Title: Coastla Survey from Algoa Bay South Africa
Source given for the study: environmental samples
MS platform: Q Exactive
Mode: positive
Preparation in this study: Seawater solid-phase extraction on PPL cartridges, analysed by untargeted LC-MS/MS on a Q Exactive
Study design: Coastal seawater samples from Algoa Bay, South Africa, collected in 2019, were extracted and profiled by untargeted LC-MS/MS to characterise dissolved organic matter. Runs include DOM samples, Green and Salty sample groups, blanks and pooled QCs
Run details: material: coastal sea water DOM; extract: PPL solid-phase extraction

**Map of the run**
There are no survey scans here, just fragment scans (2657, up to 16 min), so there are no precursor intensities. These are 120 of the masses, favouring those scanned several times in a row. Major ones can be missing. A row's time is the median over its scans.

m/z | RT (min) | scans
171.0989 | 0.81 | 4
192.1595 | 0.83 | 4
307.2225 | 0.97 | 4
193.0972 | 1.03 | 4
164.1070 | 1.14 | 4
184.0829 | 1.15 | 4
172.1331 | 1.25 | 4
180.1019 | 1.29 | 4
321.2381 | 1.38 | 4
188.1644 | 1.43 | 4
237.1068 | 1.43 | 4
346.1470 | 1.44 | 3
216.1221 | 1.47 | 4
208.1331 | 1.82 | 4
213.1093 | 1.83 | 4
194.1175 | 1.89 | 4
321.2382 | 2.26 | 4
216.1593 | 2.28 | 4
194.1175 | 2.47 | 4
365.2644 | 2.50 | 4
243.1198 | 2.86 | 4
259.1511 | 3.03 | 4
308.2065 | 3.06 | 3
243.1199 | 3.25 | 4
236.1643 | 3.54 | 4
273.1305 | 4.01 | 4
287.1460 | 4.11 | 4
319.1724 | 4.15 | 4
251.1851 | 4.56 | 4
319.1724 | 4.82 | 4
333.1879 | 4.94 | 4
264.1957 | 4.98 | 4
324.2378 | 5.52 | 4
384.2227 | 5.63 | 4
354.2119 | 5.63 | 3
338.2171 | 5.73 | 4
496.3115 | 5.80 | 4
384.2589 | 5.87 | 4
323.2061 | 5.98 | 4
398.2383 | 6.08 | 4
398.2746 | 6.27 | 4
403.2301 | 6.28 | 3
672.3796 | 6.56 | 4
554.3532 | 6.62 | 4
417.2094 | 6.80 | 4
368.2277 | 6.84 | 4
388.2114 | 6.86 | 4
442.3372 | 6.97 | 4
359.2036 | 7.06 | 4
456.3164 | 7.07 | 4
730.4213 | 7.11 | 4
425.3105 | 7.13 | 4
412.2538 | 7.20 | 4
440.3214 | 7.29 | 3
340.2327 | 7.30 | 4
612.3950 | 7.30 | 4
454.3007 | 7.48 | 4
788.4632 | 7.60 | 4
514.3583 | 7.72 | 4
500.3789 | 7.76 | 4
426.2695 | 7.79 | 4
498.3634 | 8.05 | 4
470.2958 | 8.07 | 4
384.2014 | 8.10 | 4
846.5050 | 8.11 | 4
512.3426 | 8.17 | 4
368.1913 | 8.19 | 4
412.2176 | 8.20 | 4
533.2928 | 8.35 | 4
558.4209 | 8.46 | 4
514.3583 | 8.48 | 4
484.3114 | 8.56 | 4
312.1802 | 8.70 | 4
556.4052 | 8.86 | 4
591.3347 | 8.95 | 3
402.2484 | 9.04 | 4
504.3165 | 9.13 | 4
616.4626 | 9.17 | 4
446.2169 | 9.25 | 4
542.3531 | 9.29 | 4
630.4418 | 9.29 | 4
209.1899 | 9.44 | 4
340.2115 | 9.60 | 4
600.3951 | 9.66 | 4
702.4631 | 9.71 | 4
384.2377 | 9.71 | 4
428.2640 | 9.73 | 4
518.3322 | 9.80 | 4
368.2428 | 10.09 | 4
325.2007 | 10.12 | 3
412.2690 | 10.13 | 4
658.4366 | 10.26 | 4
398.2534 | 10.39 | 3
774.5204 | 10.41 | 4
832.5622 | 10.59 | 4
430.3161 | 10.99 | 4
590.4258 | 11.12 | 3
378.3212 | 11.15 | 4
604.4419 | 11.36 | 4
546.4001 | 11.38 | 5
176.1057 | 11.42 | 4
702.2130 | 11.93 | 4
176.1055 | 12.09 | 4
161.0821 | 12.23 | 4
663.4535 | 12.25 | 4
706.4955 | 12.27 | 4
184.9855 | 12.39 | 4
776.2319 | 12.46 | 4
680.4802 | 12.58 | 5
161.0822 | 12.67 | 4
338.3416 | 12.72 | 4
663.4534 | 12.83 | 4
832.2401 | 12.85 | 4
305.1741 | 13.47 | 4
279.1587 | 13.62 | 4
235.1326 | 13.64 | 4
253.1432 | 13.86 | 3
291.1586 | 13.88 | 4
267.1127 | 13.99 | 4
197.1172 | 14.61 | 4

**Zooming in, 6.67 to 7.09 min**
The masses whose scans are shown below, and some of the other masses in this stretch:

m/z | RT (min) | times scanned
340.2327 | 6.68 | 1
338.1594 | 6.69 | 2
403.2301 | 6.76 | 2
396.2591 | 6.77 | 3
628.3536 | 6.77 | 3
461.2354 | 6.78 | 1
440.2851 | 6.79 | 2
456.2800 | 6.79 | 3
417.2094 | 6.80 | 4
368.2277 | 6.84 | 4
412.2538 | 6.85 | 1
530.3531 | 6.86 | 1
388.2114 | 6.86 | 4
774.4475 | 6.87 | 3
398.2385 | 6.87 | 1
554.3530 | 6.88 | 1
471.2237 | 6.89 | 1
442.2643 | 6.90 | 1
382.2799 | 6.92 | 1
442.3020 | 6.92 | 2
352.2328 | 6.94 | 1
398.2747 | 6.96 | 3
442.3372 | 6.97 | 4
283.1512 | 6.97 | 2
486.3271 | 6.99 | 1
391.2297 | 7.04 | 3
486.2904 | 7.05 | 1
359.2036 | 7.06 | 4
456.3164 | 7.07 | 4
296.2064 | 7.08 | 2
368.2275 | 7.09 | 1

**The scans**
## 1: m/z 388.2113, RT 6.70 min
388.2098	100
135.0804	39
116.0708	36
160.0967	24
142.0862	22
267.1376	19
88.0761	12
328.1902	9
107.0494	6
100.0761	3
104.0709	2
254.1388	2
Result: Composition C22H30NO5+; not identified further.
Fragment ions:
388.2098 C22H30NO5+ precursor
328.1902 C20H26NO3+ (C2H4O2 lost)
267.1376 C18H19O2+
254.1388 C13H20NO4+
160.0967 C7H14NO3+
142.0862 C7H12NO2+
135.0804 C9H11O+
116.0708 C5H10NO2+
107.0494 C7H7O+
104.0709 C4H10NO2+
100.0761 C5H10NO+
88.0761 C4H10NO+

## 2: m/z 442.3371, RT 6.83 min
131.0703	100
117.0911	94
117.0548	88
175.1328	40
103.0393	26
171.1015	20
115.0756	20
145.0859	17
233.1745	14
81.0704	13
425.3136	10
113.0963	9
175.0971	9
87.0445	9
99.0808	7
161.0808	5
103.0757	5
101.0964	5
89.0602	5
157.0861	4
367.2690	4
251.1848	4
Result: [M+NH4]+ of C21H44O8; a weak lead is PPG (7), CC(O)COC(C)COC(C)COC(C)COC(C)COC(C)COC(C)CO or something close to it.
Fragment ions:
367.2690 C18H39O7+ (C3H9NO lost)
251.1848 C12H27O5+
233.1745 C12H25O4+
175.1328 C9H19O3+
175.0971 C8H15O4+
171.1015 C9H15O3+
161.0808 C7H13O4+
157.0861 C8H13O3+
145.0859 C7H13O3+
131.0703 C6H11O3+
117.0911 C6H13O2+
117.0548 C5H9O3+
115.0756 C6H11O2+
113.0963 C7H13O+
103.0757 C5H11O2+
103.0393 C4H7O3+
101.0964 C6H13O+
99.0808 C6H11O+
89.0602 C4H9O2+
87.0445 C4H7O2+
81.0704 C6H9+
Structure candidates for C21H44O8 [M+NH4]+, most likely first:
PPG (7), CC(O)COC(C)COC(C)COC(C)COC(C)COC(C)COC(C)CO, p=0.40
OCCCOCCCOCCCOCCCOCCCOCCCOCCCO, p=0.16
none of these, p=0.44

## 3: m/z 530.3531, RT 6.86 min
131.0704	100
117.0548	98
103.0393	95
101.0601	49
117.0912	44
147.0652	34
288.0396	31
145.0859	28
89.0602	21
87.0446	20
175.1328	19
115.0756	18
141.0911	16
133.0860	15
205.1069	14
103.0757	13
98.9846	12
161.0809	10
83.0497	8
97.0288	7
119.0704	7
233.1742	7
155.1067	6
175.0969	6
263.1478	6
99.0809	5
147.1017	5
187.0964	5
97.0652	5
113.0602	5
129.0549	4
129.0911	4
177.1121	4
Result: C24H52NO11+; most likely C24H48O11 as [M+NH4]+. No structure assigned. Class: Carboxylic acids and derivatives.
Fragment ions:
233.1742 C12H25O4+
205.1069 C9H17O5+
187.0964 C9H15O4+
177.1121 C8H17O4+
175.1328 C9H19O3+
175.0969 C8H15O4+
161.0809 C7H13O4+
155.1067 C9H15O2+
147.1017 C7H15O3+
147.0652 C6H11O4+
145.0859 C7H13O3+
141.0911 C8H13O2+
133.0860 C6H13O3+
131.0704 C6H11O3+
129.0911 C7H13O2+
129.0549 C6H9O3+
119.0704 C5H11O3+
117.0912 C6H13O2+
117.0548 C5H9O3+
115.0756 C6H11O2+
113.0602 C6H9O2+
103.0757 C5H11O2+
103.0393 C4H7O3+
101.0601 C5H9O2+
99.0809 C6H11O+
97.0652 C6H9O+
97.0288 C5H5O2+
89.0602 C4H9O2+
87.0446 C4H7O2+
83.0497 C5H7O+
Structure candidates for C24H48O11 [M+NH4]+, most likely first:
COCCOCCOCCOCCOCCOCCOCCOCCOCCC(=O)OC(C)(C)C, p=0.09
CCCCOCCOCCOCCOCCOCCOCCOCCOCCOCCC(=O)OC, p=0.05
none of these, p=0.86

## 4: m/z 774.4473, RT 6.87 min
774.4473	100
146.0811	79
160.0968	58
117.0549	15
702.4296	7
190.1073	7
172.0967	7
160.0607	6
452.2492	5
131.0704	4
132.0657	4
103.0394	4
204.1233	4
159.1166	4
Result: Small ions: 172.0967 C8H14NO3+, 160.0968 C7H14NO3+, 160.0607 C6H10NO4+, 146.0811 C6H12NO3+, 132.0657 C5H10NO3+, 131.0704 C6H11O3+, 117.0549 C5H9O3+, 103.0394 C4H7O3+.

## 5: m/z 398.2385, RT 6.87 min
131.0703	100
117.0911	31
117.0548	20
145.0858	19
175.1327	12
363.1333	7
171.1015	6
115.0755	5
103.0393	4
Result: C17H36NO9+; most likely C17H32O9 as [M+NH4]+. No structure assigned. Class: Carboxylic acids and derivatives.
Fragment ions:
175.1327 C9H19O3+
171.1015 C9H15O3+
145.0858 C7H13O3+
131.0703 C6H11O3+
117.0911 C6H13O2+
117.0548 C5H9O3+
115.0755 C6H11O2+
103.0393 C4H7O3+

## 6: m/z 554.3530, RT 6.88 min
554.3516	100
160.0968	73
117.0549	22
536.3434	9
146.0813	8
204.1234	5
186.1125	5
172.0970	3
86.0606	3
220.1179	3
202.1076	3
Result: C26H52NO11+; most likely C26H51NO11 as [M+H]+. No structure assigned.
Fragment ions:
554.3516 C26H52NO11+ precursor
536.3434 C26H50NO10+ (H2O lost)
220.1179 C9H18NO5+
204.1234 C9H18NO4+
202.1076 C9H16NO4+
186.1125 C9H16NO3+
172.0970 C8H14NO3+
160.0968 C7H14NO3+
146.0813 C6H12NO3+
117.0549 C5H9O3+
86.0606 C4H8NO+

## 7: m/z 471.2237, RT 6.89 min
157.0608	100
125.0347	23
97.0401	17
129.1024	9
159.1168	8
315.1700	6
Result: Small ions: 159.1168 C12H15+, 157.0608 C6H9N2O3+, 129.1024 C6H13N2O+, 125.0347 C5H5N2O2+, 97.0401 C4H5N2O+. Formula candidates: C24H31N4O6+, score 0.43.

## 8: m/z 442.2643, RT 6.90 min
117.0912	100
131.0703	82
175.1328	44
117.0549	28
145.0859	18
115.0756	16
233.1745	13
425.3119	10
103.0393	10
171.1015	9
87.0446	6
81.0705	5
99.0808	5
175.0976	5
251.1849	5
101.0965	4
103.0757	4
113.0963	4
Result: C19H40NO10+; most likely C19H36O10 as [M+NH4]+. No structure assigned. This scan alone may not settle the call.
Fragment ions:
251.1849 C12H27O5+
233.1745 C12H25O4+
175.1328 C9H19O3+
175.0976 C8H15O4+
171.1015 C9H15O3+
145.0859 C7H13O3+
131.0703 C6H11O3+
117.0912 C6H13O2+
117.0549 C5H9O3+
115.0756 C6H11O2+
113.0963 C7H13O+
103.0757 C5H11O2+
103.0393 C4H7O3+
101.0965 C6H13O+
99.0808 C6H11O+
87.0446 C4H7O2+
81.0705 C6H9+

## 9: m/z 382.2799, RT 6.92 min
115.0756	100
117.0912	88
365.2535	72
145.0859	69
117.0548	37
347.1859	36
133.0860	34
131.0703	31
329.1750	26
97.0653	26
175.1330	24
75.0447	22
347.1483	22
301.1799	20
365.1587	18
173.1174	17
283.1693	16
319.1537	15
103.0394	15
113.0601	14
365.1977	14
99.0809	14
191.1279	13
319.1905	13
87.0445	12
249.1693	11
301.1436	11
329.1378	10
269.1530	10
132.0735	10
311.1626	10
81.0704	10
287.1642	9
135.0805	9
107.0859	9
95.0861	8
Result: C18H40NO7+; most likely C18H36O7 as [M+NH4]+. No structure assigned.
Fragment ions:
365.2535 C18H37O7+ (NH3 lost)
249.1693 C12H25O5+
191.1279 C9H19O4+
175.1330 C9H19O3+
173.1174 C9H17O3+
145.0859 C7H13O3+
135.0805 C9H11O+
133.0860 C6H13O3+
131.0703 C6H11O3+
117.0912 C6H13O2+
117.0548 C5H9O3+
115.0756 C6H11O2+
113.0601 C6H9O2+
107.0859 C8H11+
103.0394 C4H7O3+
99.0809 C6H11O+
97.0653 C6H9O+
95.0861 C7H11+
87.0445 C4H7O2+
81.0704 C6H9+
75.0447 C3H7O2+

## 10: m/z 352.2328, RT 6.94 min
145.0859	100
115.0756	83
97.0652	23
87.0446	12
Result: C16H34NO7+; most likely C16H30O7 as [M+NH4]+. No structure assigned.
Fragment ions:
145.0859 C7H13O3+
115.0756 C6H11O2+
97.0652 C6H9O+
87.0446 C4H7O2+

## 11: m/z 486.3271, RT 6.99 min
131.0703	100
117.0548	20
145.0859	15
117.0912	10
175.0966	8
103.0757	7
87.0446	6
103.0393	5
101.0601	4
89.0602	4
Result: C22H48NO10+; most likely C22H44O10 as [M+NH4]+. No structure assigned.
Fragment ions:
175.0966 C8H15O4+
145.0859 C7H13O3+
131.0703 C6H11O3+
117.0912 C6H13O2+
117.0548 C5H9O3+
103.0757 C5H11O2+
103.0393 C4H7O3+
101.0601 C5H9O2+
89.0602 C4H9O2+
87.0446 C4H7O2+
Structure candidates for C22H44O10 [M+NH4]+, most likely first:
COCCOCCOCCOCCOCCOCCOCCOCCC(=O)OC(C)(C)C, p=0.18
CCCCOCCOCCOCCOCCOCCOCCOCCOCCC(=O)OC, p=0.09
CCOC(=O)CCOCCOCCOCCOCCOCCOCCOCCOC(C)C, p=0.08
none of these, p=0.65

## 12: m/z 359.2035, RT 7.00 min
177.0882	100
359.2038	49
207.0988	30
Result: Composition C14H27N6O5+; not identified further.
Fragment ions:
359.2038 C14H27N6O5+ precursor
177.0882 C7H9N6+

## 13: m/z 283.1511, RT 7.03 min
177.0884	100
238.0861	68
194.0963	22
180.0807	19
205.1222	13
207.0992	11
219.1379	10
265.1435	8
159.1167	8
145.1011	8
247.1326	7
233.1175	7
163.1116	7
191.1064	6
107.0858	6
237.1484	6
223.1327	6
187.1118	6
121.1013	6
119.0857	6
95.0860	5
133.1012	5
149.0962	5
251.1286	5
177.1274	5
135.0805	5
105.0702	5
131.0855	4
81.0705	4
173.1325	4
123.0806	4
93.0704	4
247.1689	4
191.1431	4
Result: Small ions: 159.1167 C12H15+, 145.1011 C11H13+, 133.1012 C10H13+, 121.1013 C9H13+, 119.0857 C9H11+, 107.0858 C8H11+, 95.0860 C7H11+.

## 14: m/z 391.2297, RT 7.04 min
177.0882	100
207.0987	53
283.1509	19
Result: [M+H]+ of Hexa(methoxymethyl)melamine (C15H30N6O6); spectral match. COCN(COC)c1nc(N(COC)COC)nc(N(COC)COC)n1.
Fragment ions:
177.0882 C7H9N6+

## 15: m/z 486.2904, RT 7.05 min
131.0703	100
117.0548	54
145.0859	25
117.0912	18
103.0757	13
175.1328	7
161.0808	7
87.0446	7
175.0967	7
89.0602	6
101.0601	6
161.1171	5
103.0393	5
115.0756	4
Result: C21H44NO11+; most likely C21H40O11 as [M+NH4]+. No structure assigned. Class: Carboxylic acids and derivatives.
Fragment ions:
175.1328 C9H19O3+
175.0967 C8H15O4+
161.1171 C8H17O3+
161.0808 C7H13O4+
145.0859 C7H13O3+
131.0703 C6H11O3+
117.0912 C6H13O2+
117.0548 C5H9O3+
115.0756 C6H11O2+
103.0757 C5H11O2+
103.0393 C4H7O3+
101.0601 C5H9O2+
89.0602 C4H9O2+
87.0446 C4H7O2+
Structure candidates for C21H40O11 [M+NH4]+, most likely first:
CCOC(=O)CCOCCOCCOCCOCCOCCOCCOCCC(=O)OC, p=0.05
COC(=O)COCCOCCOCCOCCOCCOCCOCC(=O)OC(C)(C)C, p=0.05
none of these, p=0.90

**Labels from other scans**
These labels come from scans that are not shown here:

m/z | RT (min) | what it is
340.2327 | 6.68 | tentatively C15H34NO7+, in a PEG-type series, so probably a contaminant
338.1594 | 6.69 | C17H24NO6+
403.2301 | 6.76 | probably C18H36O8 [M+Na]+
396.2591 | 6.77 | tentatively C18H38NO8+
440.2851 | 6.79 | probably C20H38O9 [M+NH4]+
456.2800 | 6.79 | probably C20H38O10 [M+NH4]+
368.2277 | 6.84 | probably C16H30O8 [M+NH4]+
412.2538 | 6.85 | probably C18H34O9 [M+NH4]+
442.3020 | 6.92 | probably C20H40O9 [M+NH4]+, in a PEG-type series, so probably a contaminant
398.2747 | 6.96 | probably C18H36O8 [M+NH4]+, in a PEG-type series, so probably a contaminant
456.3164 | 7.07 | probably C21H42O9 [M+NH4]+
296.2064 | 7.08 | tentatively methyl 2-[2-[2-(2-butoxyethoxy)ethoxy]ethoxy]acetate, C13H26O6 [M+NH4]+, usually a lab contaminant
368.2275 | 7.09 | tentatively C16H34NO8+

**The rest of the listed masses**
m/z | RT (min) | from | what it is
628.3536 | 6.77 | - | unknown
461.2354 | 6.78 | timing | probably [M+Na]+ of the molecule that gives 456.2800 (C20H38O10)
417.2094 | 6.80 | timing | probably [M+Na]+ of the molecule that gives 412.2538 (C18H34O9)
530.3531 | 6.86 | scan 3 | probably C24H48O11 [M+NH4]+, in a PEG-type series, so probably a contaminant
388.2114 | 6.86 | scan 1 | C22H30NO5+
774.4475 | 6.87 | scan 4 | unknown
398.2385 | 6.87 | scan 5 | probably C17H32O9 [M+NH4]+, in a PEG-type series, so probably a contaminant
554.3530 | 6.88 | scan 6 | probably C26H51NO11 [M+H]+
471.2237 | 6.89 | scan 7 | unknown
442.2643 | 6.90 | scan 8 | probably C19H36O10 [M+NH4]+, in a PEG-type series, so probably a contaminant
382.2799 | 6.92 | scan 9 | probably C18H36O7 [M+NH4]+
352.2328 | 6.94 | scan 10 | probably C16H30O7 [M+NH4]+
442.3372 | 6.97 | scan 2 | tentatively PPG (7) or an isomer, C21H44O8 [M+NH4]+, usually a lab contaminant
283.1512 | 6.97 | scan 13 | unknown
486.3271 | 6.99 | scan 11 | probably C22H44O10 [M+NH4]+, in a PEG-type series, so probably a contaminant
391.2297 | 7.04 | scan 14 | putatively Hexa(methoxymethyl)melamine, C15H30N6O6 [M+H]+, usually a lab contaminant
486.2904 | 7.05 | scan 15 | probably C21H40O11 [M+NH4]+, in a PEG-type series, so probably a contaminant
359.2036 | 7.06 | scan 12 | C14H27N6O5+

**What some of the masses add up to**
- At 6.79 min, 2 masses probably come from one molecule, C20H38O10: 456.2800 [M+NH4]+ and 461.2354 [M+Na]+.
- At 6.85 min, 2 masses probably come from one molecule, C18H34O9: 412.2538 [M+NH4]+ and 417.2094 [M+Na]+.